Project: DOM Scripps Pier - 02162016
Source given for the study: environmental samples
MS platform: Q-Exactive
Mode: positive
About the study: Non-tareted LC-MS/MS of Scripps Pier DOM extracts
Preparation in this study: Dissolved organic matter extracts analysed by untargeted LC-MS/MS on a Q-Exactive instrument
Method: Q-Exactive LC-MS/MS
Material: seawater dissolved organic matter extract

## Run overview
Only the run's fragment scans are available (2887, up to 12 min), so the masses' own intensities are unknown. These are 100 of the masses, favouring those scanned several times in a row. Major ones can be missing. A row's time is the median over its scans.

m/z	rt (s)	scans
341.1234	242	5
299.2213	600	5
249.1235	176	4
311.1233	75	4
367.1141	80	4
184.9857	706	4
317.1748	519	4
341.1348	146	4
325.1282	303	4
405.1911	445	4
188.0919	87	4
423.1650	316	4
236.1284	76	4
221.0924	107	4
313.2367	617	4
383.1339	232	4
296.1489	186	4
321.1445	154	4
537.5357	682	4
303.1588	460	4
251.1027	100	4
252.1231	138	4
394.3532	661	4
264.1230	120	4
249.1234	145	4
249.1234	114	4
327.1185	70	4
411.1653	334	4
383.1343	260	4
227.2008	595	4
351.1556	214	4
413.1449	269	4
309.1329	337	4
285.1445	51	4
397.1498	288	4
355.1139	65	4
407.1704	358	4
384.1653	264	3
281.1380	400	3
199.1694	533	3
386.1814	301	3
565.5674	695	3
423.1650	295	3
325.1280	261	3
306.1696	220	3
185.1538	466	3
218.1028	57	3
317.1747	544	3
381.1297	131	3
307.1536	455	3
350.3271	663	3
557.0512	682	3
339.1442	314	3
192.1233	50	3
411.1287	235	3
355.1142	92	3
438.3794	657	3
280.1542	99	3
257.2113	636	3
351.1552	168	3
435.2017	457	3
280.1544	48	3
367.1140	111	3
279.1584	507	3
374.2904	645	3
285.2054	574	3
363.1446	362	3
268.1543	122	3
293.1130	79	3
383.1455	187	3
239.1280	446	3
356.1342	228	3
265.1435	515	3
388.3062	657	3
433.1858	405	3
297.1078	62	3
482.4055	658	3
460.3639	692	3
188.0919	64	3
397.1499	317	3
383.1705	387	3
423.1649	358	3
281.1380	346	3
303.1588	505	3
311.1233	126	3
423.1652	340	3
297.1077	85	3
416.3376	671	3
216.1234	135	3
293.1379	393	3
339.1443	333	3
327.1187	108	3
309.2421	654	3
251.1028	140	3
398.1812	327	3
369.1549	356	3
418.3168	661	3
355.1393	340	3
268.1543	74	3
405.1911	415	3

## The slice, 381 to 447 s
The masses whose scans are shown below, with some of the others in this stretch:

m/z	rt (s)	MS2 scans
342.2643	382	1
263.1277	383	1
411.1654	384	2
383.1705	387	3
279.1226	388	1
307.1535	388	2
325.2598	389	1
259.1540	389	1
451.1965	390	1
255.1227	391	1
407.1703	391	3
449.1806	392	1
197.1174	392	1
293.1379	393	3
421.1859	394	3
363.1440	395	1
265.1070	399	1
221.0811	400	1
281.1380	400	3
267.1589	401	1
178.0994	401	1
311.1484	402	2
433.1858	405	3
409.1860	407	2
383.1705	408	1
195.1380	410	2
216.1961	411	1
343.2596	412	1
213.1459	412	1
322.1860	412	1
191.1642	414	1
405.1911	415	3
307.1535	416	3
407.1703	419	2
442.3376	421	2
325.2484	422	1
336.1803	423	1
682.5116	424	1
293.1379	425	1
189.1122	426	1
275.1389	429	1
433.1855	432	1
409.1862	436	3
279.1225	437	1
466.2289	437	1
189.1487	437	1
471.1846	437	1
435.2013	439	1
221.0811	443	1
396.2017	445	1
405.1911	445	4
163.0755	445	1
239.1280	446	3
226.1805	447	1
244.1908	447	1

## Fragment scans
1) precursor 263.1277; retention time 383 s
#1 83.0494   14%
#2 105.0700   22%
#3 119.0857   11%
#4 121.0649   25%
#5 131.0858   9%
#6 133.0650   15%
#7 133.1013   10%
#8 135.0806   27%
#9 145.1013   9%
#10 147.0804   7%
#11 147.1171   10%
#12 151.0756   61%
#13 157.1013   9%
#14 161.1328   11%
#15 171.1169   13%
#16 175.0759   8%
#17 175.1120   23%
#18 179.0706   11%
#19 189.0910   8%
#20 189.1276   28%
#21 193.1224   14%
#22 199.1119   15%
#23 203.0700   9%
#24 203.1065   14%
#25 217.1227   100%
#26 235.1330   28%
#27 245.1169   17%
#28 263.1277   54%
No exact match. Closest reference: a known compound, CC(C(=O)O)=C1CCC2(C)CCC(=O)C(C)C2C1=O ([M+H]+ 265.1434), shifted by -2.0157 (-H2). Ion C15H19O4+, neutral C15H18O4. The link is tentative.
Peaks: 83.0494 = C5H7O+ (C10H12O3 lost); 105.0700 = C8H9+ (C7H10O4 lost); 119.0857 = C9H11+ (C6H8O4 lost); 121.0649 = C8H9O+ (C7H10O3 lost); 131.0858 = C10H11+ (C5H8O4 lost); 133.0650 = C9H9O+ (C6H10O3 lost); 133.1013 = C10H13+ (C5H6O4 lost); 135.0806 = C9H11O+ (C6H8O3 lost); 145.1013 = C11H13+ (C4H6O4 lost); 147.0804 = C10H11O+ (C5H8O3 lost); 147.1171 = C11H15+ (C4H4O4 lost); 151.0756 = C9H11O2+ (C6H8O2 lost); 157.1013 = C12H13+ (C3H6O4 lost); 161.1328 = C12H17+ (C3H2O4 lost); 171.1169 = C13H15+ (C2H4O4 lost); 175.0759 = C11H11O2+ (C4H8O2 lost); 175.1120 = C12H15O+ (C3H4O3 lost); 189.0910 = C12H13O2+ (C3H6O2 lost); 189.1276 = C13H17O+ (C2H2O3 lost); 199.1119 = C14H15O+ (CH2O2 + H2O lost); 203.1065 = C13H15O2+ (C2H4O2 lost); 217.1227 = C14H17O2+ (CH2O2 lost); 235.1330 = C14H19O3+ (CO lost); 245.1169 = C15H17O3+ (H2O lost); 263.1277 = precursor

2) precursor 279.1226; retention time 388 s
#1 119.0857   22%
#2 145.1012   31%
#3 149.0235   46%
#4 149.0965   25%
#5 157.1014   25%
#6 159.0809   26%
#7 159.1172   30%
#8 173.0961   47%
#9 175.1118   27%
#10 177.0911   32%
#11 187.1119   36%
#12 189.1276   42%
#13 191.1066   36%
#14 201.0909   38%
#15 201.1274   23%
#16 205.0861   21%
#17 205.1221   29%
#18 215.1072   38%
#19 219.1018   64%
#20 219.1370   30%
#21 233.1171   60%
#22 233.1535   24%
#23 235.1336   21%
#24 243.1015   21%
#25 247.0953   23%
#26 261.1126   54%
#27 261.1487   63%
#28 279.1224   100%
Likely formula C15H18O5 ([M+H]+, ion C15H19O5+). (p = 0.78).
Peaks: 119.0857 = C9H11+ (C6H8O5 lost); 145.1012 = C11H13+ (C4H6O5 lost); 149.0235 = C8H5O3+ (C7H14O2 lost); 149.0965 = C10H13O+ (C5H6O4 lost); 157.1014 = C12H13+ (C3H6O5 lost); 159.0809 = C11H11O+ (C4H8O4 lost); 159.1172 = C12H15+ (C3H4O5 lost); 173.0961 = C12H13O+ (C3H6O4 lost); 175.1118 = C12H15O+ (C3H4O4 lost); 177.0911 = C11H13O2+ (C4H6O3 lost); 187.1119 = C13H15O+ (C2H4O4 lost); 189.1276 = C13H17O+ (C2H2O4 lost); 191.1066 = C12H15O2+ (C3H4O3 lost); 201.0909 = C13H13O2+ (C2H6O3 lost); 201.1274 = C14H17O+ (CH2O4 lost); 205.0861 = C12H13O3+ (C3H6O2 lost); 205.1221 = C13H17O2+ (C2H2O3 lost); 215.1072 = C14H15O2+ (CH2O2 + H2O lost); 219.1018 = C13H15O3+ (C2H4O2 lost); 233.1171 = C14H17O3+ (CH2O2 lost); 235.1336 = C14H19O3+ (CO2 lost); 243.1015 = C15H15O3+ (2 H2O lost); 261.1126 = C15H17O4+ (H2O lost); 279.1224 = precursor

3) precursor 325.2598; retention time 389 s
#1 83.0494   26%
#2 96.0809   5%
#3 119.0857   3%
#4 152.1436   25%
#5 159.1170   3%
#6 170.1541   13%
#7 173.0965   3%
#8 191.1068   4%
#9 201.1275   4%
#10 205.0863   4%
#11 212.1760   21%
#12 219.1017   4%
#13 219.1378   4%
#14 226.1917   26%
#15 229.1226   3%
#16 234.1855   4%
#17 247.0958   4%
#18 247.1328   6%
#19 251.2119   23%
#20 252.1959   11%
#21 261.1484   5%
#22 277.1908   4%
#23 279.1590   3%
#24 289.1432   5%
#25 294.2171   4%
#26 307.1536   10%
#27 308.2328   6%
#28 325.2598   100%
Best ion formula, uncertain: C17H33N4O2+. (p = 0.67).
Peaks: 83.0494 = C5H7O+; 96.0809 = C6H10N+; 119.0857 = C9H11+; 152.1436 = C10H18N+ (C7H15N3O2 lost); 159.1170 = C12H15+; 170.1541 = C10H20NO+ (C7H13N3O lost); 173.0965 = C12H13O+; 212.1760 = C11H22N3O+ (C6H11NO lost); 226.1917 = C12H24N3O+ (C5H9NO lost); 234.1855 = C15H24NO+ (C2H9N3O lost); 251.2119 = C15H27N2O+ (C2H6N2O lost); 252.1959 = C15H26NO2+ (C2H7N3 lost); 294.2171 = C16H28N3O2+ (CH5N lost); 308.2328 = C17H30N3O2+ (NH3 lost); 325.2598 = precursor

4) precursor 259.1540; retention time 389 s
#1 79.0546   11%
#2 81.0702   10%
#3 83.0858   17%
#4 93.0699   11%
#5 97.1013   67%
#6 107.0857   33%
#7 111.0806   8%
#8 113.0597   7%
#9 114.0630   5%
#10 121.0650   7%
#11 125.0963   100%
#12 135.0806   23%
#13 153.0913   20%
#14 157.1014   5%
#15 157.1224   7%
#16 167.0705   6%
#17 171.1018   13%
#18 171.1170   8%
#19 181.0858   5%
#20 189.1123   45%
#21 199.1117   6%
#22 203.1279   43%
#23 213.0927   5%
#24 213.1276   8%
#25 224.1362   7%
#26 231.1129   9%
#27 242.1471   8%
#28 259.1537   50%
Ion formula C13H23O5+; adduct and structure open. (p = 1.00).
Peaks: 79.0546 = C6H7+ (C7H16O5 lost); 81.0702 = C6H9+ (C7H14O5 lost); 83.0858 = C6H11+ (C7H12O5 lost); 93.0699 = C7H9+ (C6H14O5 lost); 97.1013 = C7H13+ (C6H10O5 lost); 107.0857 = C8H11+ (C5H12O5 lost); 111.0806 = C7H11O+ (C6H12O4 lost); 113.0597 = C6H9O2+ (C7H14O3 lost); 121.0650 = C8H9O+; 125.0963 = C8H13O+ (C5H10O4 lost); 135.0806 = C9H11O+; 153.0913 = C9H13O2+ (C4H10O3 lost); 157.1014 = C12H13+; 157.1224 = C9H17O2+ (C4H6O3 lost); 171.1018 = C9H15O3+ (C4H8O2 lost); 181.0858 = C10H13O3+; 189.1123 = C9H17O4+ (C4H6O lost); 203.1279 = C10H19O4+ (C3H4O lost); 259.1537 = precursor

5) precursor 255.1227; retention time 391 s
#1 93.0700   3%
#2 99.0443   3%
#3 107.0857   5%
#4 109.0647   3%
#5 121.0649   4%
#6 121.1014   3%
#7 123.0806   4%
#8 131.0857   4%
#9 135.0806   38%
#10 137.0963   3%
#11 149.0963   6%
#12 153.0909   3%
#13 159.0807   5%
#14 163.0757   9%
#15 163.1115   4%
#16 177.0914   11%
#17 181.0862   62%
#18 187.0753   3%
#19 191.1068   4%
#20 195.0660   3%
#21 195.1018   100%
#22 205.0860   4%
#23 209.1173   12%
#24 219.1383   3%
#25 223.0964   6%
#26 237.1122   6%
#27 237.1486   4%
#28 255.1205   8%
Likely formula C13H18O5 ([M+H]+, ion C13H19O5+). (p = 0.92).
Peaks: 107.0857 = C8H11+ (C5H8O5 lost); 121.0649 = C8H9O+ (C5H10O4 lost); 135.0806 = C9H11O+ (C4H8O4 lost); 149.0963 = C10H13O+ (C3H6O4 lost); 159.0807 = C11H11O+; 163.0757 = C10H11O2+ (C3H8O3 lost); 177.0914 = C11H13O2+ (C2H6O3 lost); 181.0862 = C10H13O3+ (C3H6O2 lost); 191.1068 = C12H15O2+ (CH2O2 + H2O lost); 195.1018 = C11H15O3+ (C2H4O2 lost); 205.0860 = C12H13O3+; 209.1173 = C12H17O3+ (CH2O2 lost); 223.0964 = C12H15O4+ (CH4O lost); 237.1122 = C13H17O4+ (H2O lost); 255.1205 = precursor

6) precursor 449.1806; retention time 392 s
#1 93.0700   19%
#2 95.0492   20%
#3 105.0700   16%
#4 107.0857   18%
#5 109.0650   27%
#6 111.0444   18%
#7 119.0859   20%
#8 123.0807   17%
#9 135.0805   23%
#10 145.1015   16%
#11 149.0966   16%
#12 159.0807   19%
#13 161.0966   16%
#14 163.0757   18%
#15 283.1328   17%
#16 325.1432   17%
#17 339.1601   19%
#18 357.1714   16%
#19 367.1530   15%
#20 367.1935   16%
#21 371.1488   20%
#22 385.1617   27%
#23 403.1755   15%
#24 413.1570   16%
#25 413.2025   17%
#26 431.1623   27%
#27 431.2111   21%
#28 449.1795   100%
Best ion formula, uncertain: C23H29O9+. (p = 0.64).
Peaks: 93.0700 = C7H9+; 95.0492 = C6H7O+; 105.0700 = C8H9+; 107.0857 = C8H11+; 109.0650 = C7H9O+; 111.0444 = C6H7O2+; 119.0859 = C9H11+; 123.0807 = C8H11O+; 135.0805 = C9H11O+; 145.1015 = C11H13+; 149.0966 = C10H13O+; 159.0807 = C11H11O+; 161.0966 = C11H13O+; 163.0757 = C10H11O2+; 283.1328 = C18H19O3+ (C5H10O6 lost); 325.1432 = C20H21O4+ (C3H8O5 lost); 339.1601 = C21H23O4+ (C2H6O5 lost); 371.1488 = C21H23O6+ (C2H6O3 lost); 403.1755 = C22H27O7+ (CH2O2 lost); 449.1795 = precursor

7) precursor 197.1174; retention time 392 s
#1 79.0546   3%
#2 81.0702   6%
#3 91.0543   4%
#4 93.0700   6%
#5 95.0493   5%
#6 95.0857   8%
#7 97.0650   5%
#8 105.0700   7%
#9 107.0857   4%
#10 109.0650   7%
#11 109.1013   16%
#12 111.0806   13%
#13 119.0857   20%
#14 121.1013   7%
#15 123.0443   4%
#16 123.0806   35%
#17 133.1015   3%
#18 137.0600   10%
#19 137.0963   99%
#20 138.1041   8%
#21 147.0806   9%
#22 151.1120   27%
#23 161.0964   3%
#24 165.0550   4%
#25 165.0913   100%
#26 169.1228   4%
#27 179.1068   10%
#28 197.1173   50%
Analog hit: Methyl jasmonate | CCC=CCC1C(=O)CCC1CC(=O)OC | [M+H]+ | delta -28.0313 | -C2H4. Formula C11H16O3, [M+H]+. Treat the relationship as a lead only.
Peaks: 79.0546 = C6H7+ (C5H10O3 lost); 81.0702 = C6H9+ (C5H8O3 lost); 91.0543 = C7H7+ (C4H10O3 lost); 93.0700 = C7H9+ (C4H8O3 lost); 95.0493 = C6H7O+ (C5H10O2 lost); 95.0857 = C7H11+ (C4H6O3 lost); 97.0650 = C6H9O+ (C5H8O2 lost); 105.0700 = C8H9+ (C3H8O3 lost); 107.0857 = C8H11+ (C3H6O3 lost); 109.0650 = C7H9O+ (C4H8O2 lost); 109.1013 = C8H13+ (C3H4O3 lost); 111.0806 = C7H11O+ (C4H6O2 lost); 119.0857 = C9H11+ (C2H6O3 lost); 121.1013 = C9H13+ (C2H4O3 lost); 123.0443 = C7H7O2+ (C4H10O lost); 123.0806 = C8H11O+ (C3H6O2 lost); 133.1015 = C10H13+ (CH2O2 + H2O lost); 137.0600 = C8H9O2+ (C3H8O lost); 137.0963 = C9H13O+ (C2H4O2 lost); 147.0806 = C10H11O+; 151.1120 = C10H15O+ (CH2O2 lost); 161.0964 = C11H13O+ (2 H2O lost); 165.0913 = C10H13O2+ (CH4O lost); 179.1068 = C11H15O2+ (H2O lost); 197.1173 = precursor

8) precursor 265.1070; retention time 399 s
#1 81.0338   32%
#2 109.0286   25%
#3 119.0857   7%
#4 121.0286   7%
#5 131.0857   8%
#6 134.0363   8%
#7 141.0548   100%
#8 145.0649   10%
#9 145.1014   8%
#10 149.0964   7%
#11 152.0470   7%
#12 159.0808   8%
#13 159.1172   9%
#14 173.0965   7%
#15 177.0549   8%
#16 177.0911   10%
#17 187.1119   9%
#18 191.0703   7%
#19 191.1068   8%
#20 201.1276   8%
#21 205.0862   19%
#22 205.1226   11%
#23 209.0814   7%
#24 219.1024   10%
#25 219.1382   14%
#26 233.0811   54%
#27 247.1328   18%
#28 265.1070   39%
Ion formula C14H17O5+; adduct and structure open. (p = 1.00).
Peaks: 81.0338 = C5H5O+ (C9H12O4 lost); 109.0286 = C6H5O2+ (C8H12O3 lost); 119.0857 = C9H11+ (C5H6O5 lost); 121.0286 = C7H5O2+ (C7H12O3 lost); 131.0857 = C10H11+ (C4H6O5 lost); 141.0548 = C7H9O3+ (C7H8O2 lost); 145.0649 = C10H9O+ (C4H8O4 lost); 145.1014 = C11H13+ (C3H4O5 lost); 149.0964 = C10H13O+ (C4H4O4 lost); 159.0808 = C11H11O+ (C3H6O4 lost); 159.1172 = C12H15+ (C2H2O5 lost); 173.0965 = C12H13O+ (C2H4O4 lost); 177.0549 = C10H9O3+ (C4H8O2 lost); 177.0911 = C11H13O2+ (C3H4O3 lost); 187.1119 = C13H15O+ (CH2O4 lost); 191.0703 = C11H11O3+ (C3H6O2 lost); 191.1068 = C12H15O2+ (C2H2O3 lost); 205.0862 = C12H13O3+ (C2H4O2 lost); 209.0814 = C11H13O4+ (C3H4O lost); 219.1024 = C13H15O3+ (CH2O2 lost); 233.0811 = C13H13O4+ (CH4O lost); 265.1070 = precursor

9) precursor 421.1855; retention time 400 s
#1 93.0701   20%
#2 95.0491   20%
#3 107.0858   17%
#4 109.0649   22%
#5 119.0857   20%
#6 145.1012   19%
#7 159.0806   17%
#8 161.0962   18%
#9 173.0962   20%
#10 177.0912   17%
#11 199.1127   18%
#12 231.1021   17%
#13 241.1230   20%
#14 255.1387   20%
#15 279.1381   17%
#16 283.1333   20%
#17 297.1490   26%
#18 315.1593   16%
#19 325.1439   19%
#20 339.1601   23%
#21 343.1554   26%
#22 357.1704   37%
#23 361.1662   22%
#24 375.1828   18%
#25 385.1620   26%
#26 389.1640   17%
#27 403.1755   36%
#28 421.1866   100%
Likely formula C22H28O8 ([M+H]+, ion C22H29O8+). (p = 0.82).
Peaks: 93.0701 = C7H9+; 95.0491 = C6H7O+; 107.0858 = C8H11+; 109.0649 = C7H9O+; 119.0857 = C9H11+; 145.1012 = C11H13+; 159.0806 = C11H11O+; 161.0962 = C11H13O+; 173.0962 = C12H13O+; 177.0912 = C11H13O2+; 199.1127 = C14H15O+; 231.1021 = C14H15O3+ (C8H14O5 lost); 241.1230 = C16H17O2+ (C6H12O6 lost); 255.1387 = C17H19O2+ (C5H10O6 lost); 279.1381 = C19H19O2+; 283.1333 = C18H19O3+ (C4H10O5 lost); 297.1490 = C19H21O3+ (C3H8O5 lost); 315.1593 = C19H23O4+ (C3H6O4 lost); 325.1439 = C20H21O4+; 339.1601 = C21H23O4+; 343.1554 = C20H23O5+ (C2H6O3 lost); 357.1704 = C21H25O5+ (CH2O2 + H2O lost); 361.1662 = C20H25O6+ (C2H4O2 lost); 403.1755 = C22H27O7+ (H2O lost); 421.1866 = precursor

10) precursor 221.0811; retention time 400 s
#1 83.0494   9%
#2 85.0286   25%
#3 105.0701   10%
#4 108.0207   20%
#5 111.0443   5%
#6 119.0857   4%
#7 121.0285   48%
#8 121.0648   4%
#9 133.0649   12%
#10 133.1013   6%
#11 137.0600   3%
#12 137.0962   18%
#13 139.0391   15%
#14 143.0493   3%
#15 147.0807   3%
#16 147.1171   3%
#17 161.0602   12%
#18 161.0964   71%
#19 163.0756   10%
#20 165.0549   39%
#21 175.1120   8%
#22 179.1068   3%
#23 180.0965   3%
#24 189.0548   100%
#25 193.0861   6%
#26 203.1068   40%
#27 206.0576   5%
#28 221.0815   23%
Ion formula C12H13O4+; adduct and structure open. (p = 0.99).
Peaks: 83.0494 = C5H7O+ (C7H6O3 lost); 85.0286 = C4H5O2+ (C8H8O2 lost); 105.0701 = C8H9+ (C4H4O4 lost); 108.0207 = C6H4O2+•; 111.0443 = C6H7O2+ (C6H6O2 lost); 119.0857 = C9H11+ (C3H2O4 lost); 121.0285 = C7H5O2+ (C5H8O2 lost); 121.0648 = C8H9O+ (C4H4O3 lost); 133.0649 = C9H9O+ (C3H4O3 lost); 133.1013 = C10H13+ (C2O4 lost); 137.0962 = C9H13O+ (C3O3 lost); 139.0391 = C7H7O3+ (C5H6O lost); 161.0602 = C10H9O2+ (C2H4O2 lost); 163.0756 = C10H11O2+ (C2H2O2 lost); 165.0549 = C9H9O3+ (C3H4O lost); 189.0548 = C11H9O3+ (CH4O lost); 193.0861 = C11H13O3+ (CO lost); 221.0815 = precursor

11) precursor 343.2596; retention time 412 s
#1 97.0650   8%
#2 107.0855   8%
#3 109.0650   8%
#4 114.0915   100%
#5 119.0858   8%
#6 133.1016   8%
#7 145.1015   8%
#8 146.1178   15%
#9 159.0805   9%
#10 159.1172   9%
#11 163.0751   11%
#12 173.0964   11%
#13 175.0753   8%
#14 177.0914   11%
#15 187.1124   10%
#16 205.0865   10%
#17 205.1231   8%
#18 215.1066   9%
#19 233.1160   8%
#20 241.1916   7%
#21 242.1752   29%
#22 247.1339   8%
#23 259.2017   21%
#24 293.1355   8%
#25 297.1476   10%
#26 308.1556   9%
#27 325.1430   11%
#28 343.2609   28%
Likely formula C18H34N2O4 ([M+H]+, ion C18H35N2O4+). (p = 0.87).
Peaks: 97.0650 = C6H9O+; 107.0855 = C8H11+; 109.0650 = C7H9O+; 114.0915 = C6H12NO+; 119.0858 = C9H11+; 133.1016 = C10H13+; 145.1015 = C11H13+; 146.1178 = C7H16NO2+ (C11H19NO2 lost); 159.0805 = C11H11O+; 159.1172 = C12H15+; 163.0751 = C10H11O2+; 173.0964 = C12H13O+; 175.0753 = C11H11O2+; 177.0914 = C11H13O2+; 187.1124 = C13H15O+; 241.1916 = C13H25N2O2+ (C5H10O2 lost); 242.1752 = C13H24NO3+ (C5H11NO lost); 259.2017 = C13H27N2O3+ (C5H8O lost); 343.2609 = precursor

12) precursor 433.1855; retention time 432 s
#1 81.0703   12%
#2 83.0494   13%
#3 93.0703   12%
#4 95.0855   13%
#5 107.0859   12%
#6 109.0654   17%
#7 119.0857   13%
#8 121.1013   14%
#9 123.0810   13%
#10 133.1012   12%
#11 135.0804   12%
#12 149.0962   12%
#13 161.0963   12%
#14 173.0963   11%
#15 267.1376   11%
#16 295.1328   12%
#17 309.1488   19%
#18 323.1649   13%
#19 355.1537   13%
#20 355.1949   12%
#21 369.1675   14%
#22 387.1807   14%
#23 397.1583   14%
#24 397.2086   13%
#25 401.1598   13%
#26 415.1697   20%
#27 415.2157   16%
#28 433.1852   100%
Ion formula C23H29O8+; adduct and structure open. A better scan would help confirm this. (p = 0.97).
Peaks: 81.0703 = C6H9+; 83.0494 = C5H7O+; 93.0703 = C7H9+; 95.0855 = C7H11+; 107.0859 = C8H11+; 109.0654 = C7H9O+; 119.0857 = C9H11+; 121.1013 = C9H13+; 123.0810 = C8H11O+; 133.1012 = C10H13+; 135.0804 = C9H11O+; 149.0962 = C10H13O+; 161.0963 = C11H13O+; 173.0963 = C12H13O+; 267.1376 = C18H19O2+ (C5H10O6 lost); 295.1328 = C19H19O3+ (C4H10O5 lost); 309.1488 = C20H21O3+ (C3H8O5 lost); 323.1649 = C21H23O3+ (C2H6O5 lost); 355.1537 = C21H23O5+ (C2H6O3 lost); 387.1807 = C22H27O6+ (CH2O2 lost); 401.1598 = C22H25O7+ (CH4O lost); 433.1852 = precursor

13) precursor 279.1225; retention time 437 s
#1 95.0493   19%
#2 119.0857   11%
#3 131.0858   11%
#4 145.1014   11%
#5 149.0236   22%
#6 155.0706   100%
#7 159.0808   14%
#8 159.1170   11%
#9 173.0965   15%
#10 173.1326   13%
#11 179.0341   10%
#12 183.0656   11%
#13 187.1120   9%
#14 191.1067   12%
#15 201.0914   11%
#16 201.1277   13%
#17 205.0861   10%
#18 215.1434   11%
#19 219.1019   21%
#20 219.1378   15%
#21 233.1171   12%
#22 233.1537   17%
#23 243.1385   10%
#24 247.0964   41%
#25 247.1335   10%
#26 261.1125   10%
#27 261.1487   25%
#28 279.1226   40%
Ion formula C15H19O5+; adduct and structure open. (p = 1.00).
Peaks: 95.0493 = C6H7O+ (C9H12O4 lost); 119.0857 = C9H11+ (C6H8O5 lost); 131.0858 = C10H11+ (C5H8O5 lost); 145.1014 = C11H13+ (C4H6O5 lost); 149.0236 = C8H5O3+ (C7H14O2 lost); 155.0706 = C8H11O3+ (C7H8O2 lost); 159.0808 = C11H11O+ (C4H8O4 lost); 159.1170 = C12H15+ (C3H4O5 lost); 173.0965 = C12H13O+ (C3H6O4 lost); 173.1326 = C13H17+ (C2H2O5 lost); 179.0341 = C9H7O4+ (C6H12O lost); 183.0656 = C9H11O4+ (C6H8O lost); 187.1120 = C13H15O+ (C2H4O4 lost); 191.1067 = C12H15O2+ (C3H4O3 lost); 201.0914 = C13H13O2+ (C2H6O3 lost); 201.1277 = C14H17O+ (CH2O4 lost); 205.0861 = C12H13O3+ (C3H6O2 lost); 219.1019 = C13H15O3+ (C2H4O2 lost); 233.1171 = C14H17O3+ (CH2O2 lost); 247.0964 = C14H15O4+ (CH4O lost); 261.1125 = C15H17O4+ (H2O lost); 279.1226 = precursor

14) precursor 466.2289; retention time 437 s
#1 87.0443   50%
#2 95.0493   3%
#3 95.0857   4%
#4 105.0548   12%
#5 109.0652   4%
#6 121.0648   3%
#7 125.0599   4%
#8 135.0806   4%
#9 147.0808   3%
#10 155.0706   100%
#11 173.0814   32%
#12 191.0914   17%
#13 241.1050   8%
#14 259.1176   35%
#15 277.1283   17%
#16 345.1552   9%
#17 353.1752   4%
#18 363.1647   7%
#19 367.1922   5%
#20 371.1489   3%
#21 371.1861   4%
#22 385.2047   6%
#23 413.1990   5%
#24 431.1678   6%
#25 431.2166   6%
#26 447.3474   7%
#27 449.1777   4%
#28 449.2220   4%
Likely CC(O)CC(=O)OC(C)CC(=O)OC(C)CC(=O)OC(C)CC(=O)OC(C)CC(=O)O (C20H32O11, [M+NH4]+). (p = 0.71). Likely class: Carboxylic acids and derivatives.
Peaks: 87.0443 = C4H7O2+; 105.0548 = C4H9O3+; 109.0652 = C7H9O+; 135.0806 = C9H11O+; 155.0706 = C8H11O3+; 173.0814 = C8H13O4+; 191.0914 = C8H15O5+; 259.1176 = C12H19O6+; 277.1283 = C12H21O7+ (C8H15NO4 lost); 345.1552 = C16H25O8+ (C4H11NO3 lost); 363.1647 = C16H27O9+ (C4H9NO2 lost)
Structure candidates for C20H32O11 [M+NH4]+, most likely first: CC(O)CC(=O)OC(C)CC(=O)OC(C)CC(=O)OC(C)CC(=O)OC(C)CC(=O)O, p=0.71; not listed, p=0.29

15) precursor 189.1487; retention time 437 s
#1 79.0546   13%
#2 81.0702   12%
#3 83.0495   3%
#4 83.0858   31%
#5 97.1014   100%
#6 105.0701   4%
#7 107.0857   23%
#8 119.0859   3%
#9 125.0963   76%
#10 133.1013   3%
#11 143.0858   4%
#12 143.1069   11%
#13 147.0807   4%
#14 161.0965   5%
Likely formula C10H20O3 ([M+H]+, ion C10H21O3+). (p = 0.98). Likely class: Fatty Acyls.
Peaks: 79.0546 = C6H7+; 81.0702 = C6H9+; 83.0858 = C6H11+ (C4H10O3 lost); 97.1014 = C7H13+ (C3H8O3 lost); 105.0701 = C8H9+; 107.0857 = C8H11+; 125.0963 = C8H13O+; 143.1069 = C8H15O2+ (C2H6O lost)

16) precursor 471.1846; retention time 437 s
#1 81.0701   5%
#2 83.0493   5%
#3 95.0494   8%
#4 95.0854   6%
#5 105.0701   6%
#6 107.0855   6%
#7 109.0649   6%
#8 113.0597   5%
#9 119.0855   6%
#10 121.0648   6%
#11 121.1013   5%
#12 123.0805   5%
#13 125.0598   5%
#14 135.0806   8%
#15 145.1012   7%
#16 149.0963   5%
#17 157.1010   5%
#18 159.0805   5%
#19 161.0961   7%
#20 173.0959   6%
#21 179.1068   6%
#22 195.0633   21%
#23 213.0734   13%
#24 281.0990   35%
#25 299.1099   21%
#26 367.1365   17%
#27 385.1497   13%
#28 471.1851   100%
Elutes with scan 14, and the two masses fit one molecule, C20H32O11, as [M+NH4]+ there and [M+Na]+ here. That would make the ion C20H32NaO11+.
Peaks: 81.0701 = C6H9+; 83.0493 = C5H7O+; 95.0494 = C6H7O+; 95.0854 = C7H11+; 105.0701 = C8H9+; 107.0855 = C8H11+; 109.0649 = C7H9O+; 113.0597 = C6H9O2+; 119.0855 = C9H11+; 121.0648 = C8H9O+; 121.1013 = C9H13+; 123.0805 = C8H11O+; 125.0598 = C7H9O2+; 135.0806 = C9H11O+; 145.1012 = C11H13+; 149.0963 = C10H13O+; 157.1010 = C12H13+; 159.0805 = C11H11O+; 161.0961 = C11H13O+; 173.0959 = C12H13O+; 179.1068 = C11H15O2+; 195.0633 = C8H12NaO4+; 213.0734 = C8H14NaO5+; 281.0990 = C12H18NaO6+ (C8H14O5 lost); 299.1099 = C12H20NaO7+ (C8H12O4 lost); 367.1365 = C16H24NaO8+ (C4H8O3 lost); 385.1497 = C18H25O9+; 471.1851 = precursor
Structure candidates for C20H32O11 [M+Na]+, most likely first: CC(O)CC(=O)OC(C)CC(=O)OC(C)CC(=O)OC(C)CC(=O)OC(C)CC(=O)O, p=0.38; COCOC(C=CC(=O)O)C(C)OC(=O)C=CC(OCOC)C(C)OC(=O)CC(C)O, p=0.04; not listed, p=0.58

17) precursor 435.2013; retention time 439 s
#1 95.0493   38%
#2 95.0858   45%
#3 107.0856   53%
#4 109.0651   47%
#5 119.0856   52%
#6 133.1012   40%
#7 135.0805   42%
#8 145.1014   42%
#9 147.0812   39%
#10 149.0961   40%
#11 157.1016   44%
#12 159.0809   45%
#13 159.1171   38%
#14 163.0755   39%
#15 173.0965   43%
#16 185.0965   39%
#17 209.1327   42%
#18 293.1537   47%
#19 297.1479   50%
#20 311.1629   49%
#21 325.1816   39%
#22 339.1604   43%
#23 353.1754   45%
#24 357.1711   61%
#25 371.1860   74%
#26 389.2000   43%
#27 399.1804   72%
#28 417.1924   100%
Likely formula C23H30O8 ([M+H]+, ion C23H31O8+). (p = 0.80).
Peaks: 95.0493 = C6H7O+; 95.0858 = C7H11+; 107.0856 = C8H11+; 109.0651 = C7H9O+; 119.0856 = C9H11+; 133.1012 = C10H13+; 135.0805 = C9H11O+; 145.1014 = C11H13+; 147.0812 = C10H11O+; 149.0961 = C10H13O+; 157.1016 = C12H13+; 159.0809 = C11H11O+; 159.1171 = C12H15+; 163.0755 = C10H11O2+; 173.0965 = C12H13O+; 185.0965 = C13H13O+; 209.1327 = C16H17+; 293.1537 = C20H21O2+; 339.1604 = C21H23O4+; 353.1754 = C22H25O4+; 357.1711 = C21H25O5+ (C2H6O3 lost); 371.1860 = C22H27O5+ (CH2O2 + H2O lost); 399.1804 = C23H27O6+ (2 H2O lost); 417.1924 = C23H29O7+ (H2O lost)

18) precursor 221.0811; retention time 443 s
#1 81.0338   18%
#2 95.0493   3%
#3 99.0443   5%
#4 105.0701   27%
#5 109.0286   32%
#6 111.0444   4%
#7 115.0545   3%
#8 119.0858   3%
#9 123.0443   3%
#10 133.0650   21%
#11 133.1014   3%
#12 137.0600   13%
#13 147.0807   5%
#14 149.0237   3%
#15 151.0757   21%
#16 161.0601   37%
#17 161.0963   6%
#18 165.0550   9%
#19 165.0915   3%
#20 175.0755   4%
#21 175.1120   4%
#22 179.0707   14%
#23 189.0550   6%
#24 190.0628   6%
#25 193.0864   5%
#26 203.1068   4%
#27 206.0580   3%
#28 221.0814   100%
Ion formula C12H13O4+; adduct and structure open. (p = 1.00).
Peaks: 81.0338 = C5H5O+ (C7H8O3 lost); 95.0493 = C6H7O+ (C6H6O3 lost); 99.0443 = C5H7O2+ (C7H6O2 lost); 105.0701 = C8H9+ (C4H4O4 lost); 109.0286 = C6H5O2+ (C6H8O2 lost); 111.0444 = C6H7O2+ (C6H6O2 lost); 115.0545 = C9H7+ (C3H6O4 lost); 119.0858 = C9H11+ (C3H2O4 lost); 123.0443 = C7H7O2+ (C5H6O2 lost); 133.0650 = C9H9O+ (C3H4O3 lost); 133.1014 = C10H13+ (C2O4 lost); 137.0600 = C8H9O2+ (C4H4O2 lost); 147.0807 = C10H11O+ (C2H2O3 lost); 149.0237 = C8H5O3+ (C4H8O lost); 151.0757 = C9H11O2+ (C3H2O2 lost); 161.0601 = C10H9O2+ (C2H4O2 lost); 165.0550 = C9H9O3+ (C3H4O lost); 165.0915 = C10H13O2+ (C2O2 lost); 175.0755 = C11H11O2+ (CH2O2 lost); 179.0707 = C10H11O3+ (C2H2O lost); 189.0550 = C11H9O3+ (CH4O lost); 190.0628 = C11H10O3+•; 193.0864 = C11H13O3+ (CO lost); 221.0814 = precursor

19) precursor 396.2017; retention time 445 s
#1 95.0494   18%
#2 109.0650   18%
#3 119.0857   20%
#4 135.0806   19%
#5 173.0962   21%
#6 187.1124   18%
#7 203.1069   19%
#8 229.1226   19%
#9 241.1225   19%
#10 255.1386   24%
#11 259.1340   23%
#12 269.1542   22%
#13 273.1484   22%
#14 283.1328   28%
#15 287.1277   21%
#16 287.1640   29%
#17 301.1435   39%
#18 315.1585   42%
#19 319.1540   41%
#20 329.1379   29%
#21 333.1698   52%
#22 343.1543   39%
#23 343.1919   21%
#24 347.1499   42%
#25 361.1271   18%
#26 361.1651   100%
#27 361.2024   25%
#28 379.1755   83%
Likely formula C20H26O7 ([M+NH4]+, ion C20H30NO7+). (p = 0.95).
Peaks: 95.0494 = C6H7O+; 109.0650 = C7H9O+; 119.0857 = C9H11+; 135.0806 = C9H11O+; 173.0962 = C12H13O+; 187.1124 = C13H15O+; 203.1069 = C13H15O2+ (C7H15NO5 lost); 229.1226 = C15H17O2+ (C5H13NO5 lost); 255.1386 = C17H19O2+; 259.1340 = C16H19O3+ (C4H11NO4 lost); 269.1542 = C18H21O2+; 273.1484 = C17H21O3+ (C3H9NO4 lost); 283.1328 = C18H19O3+; 287.1277 = C17H19O4+; 287.1640 = C18H23O3+ (C2H7NO4 lost); 301.1435 = C18H21O4+; 319.1540 = C18H23O5+ (C2H7NO2 lost); 329.1379 = C19H21O5+; 333.1698 = C19H25O5+ (CH5NO2 lost); 343.1543 = C20H23O5+ (2 H2O + NH3 lost); 347.1499 = C19H23O6+; 361.1651 = C20H25O6+ (H2O + NH3 lost); 379.1755 = C20H27O7+ (NH3 lost)

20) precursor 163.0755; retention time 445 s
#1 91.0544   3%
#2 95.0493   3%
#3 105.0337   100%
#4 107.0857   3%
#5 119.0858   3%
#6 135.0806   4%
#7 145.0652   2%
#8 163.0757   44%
Ion formula C10H11O2+; adduct and structure open. Possibly formed in the source. (p = 1.00).
Peaks: 105.0337 = C7H5O+ (C3H6O lost); 135.0806 = C9H11O+ (CO lost); 163.0757 = precursor

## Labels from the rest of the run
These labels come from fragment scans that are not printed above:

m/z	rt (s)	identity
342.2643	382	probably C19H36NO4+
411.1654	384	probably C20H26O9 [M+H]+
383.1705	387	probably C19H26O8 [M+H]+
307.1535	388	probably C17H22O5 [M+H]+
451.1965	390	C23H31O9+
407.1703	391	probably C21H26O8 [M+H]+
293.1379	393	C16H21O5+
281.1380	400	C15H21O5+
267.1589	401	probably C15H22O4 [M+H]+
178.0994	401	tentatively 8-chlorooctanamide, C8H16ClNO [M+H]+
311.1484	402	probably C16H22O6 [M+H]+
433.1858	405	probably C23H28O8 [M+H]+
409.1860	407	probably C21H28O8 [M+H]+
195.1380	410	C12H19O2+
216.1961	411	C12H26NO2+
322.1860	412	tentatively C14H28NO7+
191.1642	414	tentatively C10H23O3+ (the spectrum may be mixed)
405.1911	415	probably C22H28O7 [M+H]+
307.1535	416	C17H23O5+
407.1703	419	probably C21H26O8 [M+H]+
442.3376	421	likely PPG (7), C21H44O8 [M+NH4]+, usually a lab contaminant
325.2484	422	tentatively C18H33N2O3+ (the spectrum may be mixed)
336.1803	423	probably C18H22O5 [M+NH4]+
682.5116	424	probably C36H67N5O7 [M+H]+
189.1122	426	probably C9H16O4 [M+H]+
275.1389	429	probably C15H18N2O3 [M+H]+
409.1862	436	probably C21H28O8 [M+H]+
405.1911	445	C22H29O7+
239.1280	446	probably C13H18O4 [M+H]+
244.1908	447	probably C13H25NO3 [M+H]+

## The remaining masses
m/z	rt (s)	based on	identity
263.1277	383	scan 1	probably C15H18O4 [M+H]+
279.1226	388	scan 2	probably C15H18O5 [M+H]+
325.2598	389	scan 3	tentatively C17H33N4O2+
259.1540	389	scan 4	C13H23O5+
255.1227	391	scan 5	probably C13H18O5 [M+H]+
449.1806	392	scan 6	tentatively C23H29O9+
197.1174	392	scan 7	probably C11H16O3 [M+H]+
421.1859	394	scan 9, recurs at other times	probably C22H28O8 [M+H]+ (perhaps background, or a peak's tail)
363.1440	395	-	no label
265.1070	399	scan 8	C14H17O5+
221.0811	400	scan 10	C12H13O4+
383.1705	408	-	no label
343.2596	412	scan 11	probably C18H34N2O4 [M+H]+
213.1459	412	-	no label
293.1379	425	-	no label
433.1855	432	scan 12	probably C23H29O8+
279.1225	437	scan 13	C15H19O5+
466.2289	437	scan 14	likely CC(O)CC(=O)OC(C)CC(=O)OC(C)CC(=O)OC(C)CC(=O)OC(C)CC(=O)O, C20H32O11 [M+NH4]+
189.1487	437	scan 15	probably C10H20O3 [M+H]+
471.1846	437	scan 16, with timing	probably [M+Na]+ of the molecule that gives 466.2289 (C20H32O11)
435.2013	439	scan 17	probably C23H30O8 [M+H]+
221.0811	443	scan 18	C12H13O4+
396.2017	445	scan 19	probably C20H26O7 [M+NH4]+
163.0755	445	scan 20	C10H11O2+
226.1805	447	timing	probably [M+H-H2O]+ of the molecule that gives 244.1908 (C13H25NO3)

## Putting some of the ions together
- At 437 s, 2 masses probably come from one molecule, likely CC(O)CC(=O)OC(C)CC(=O)OC(C)CC(=O)OC(C)CC(=O)OC(C)CC(=O)O (C20H32O11): 466.2289 [M+NH4]+ and 471.1846 [M+Na]+.
- At 447 s, 2 masses probably come from one molecule, C13H25NO3: 244.1908 [M+H]+ and 226.1805 [M+H-H2O]+.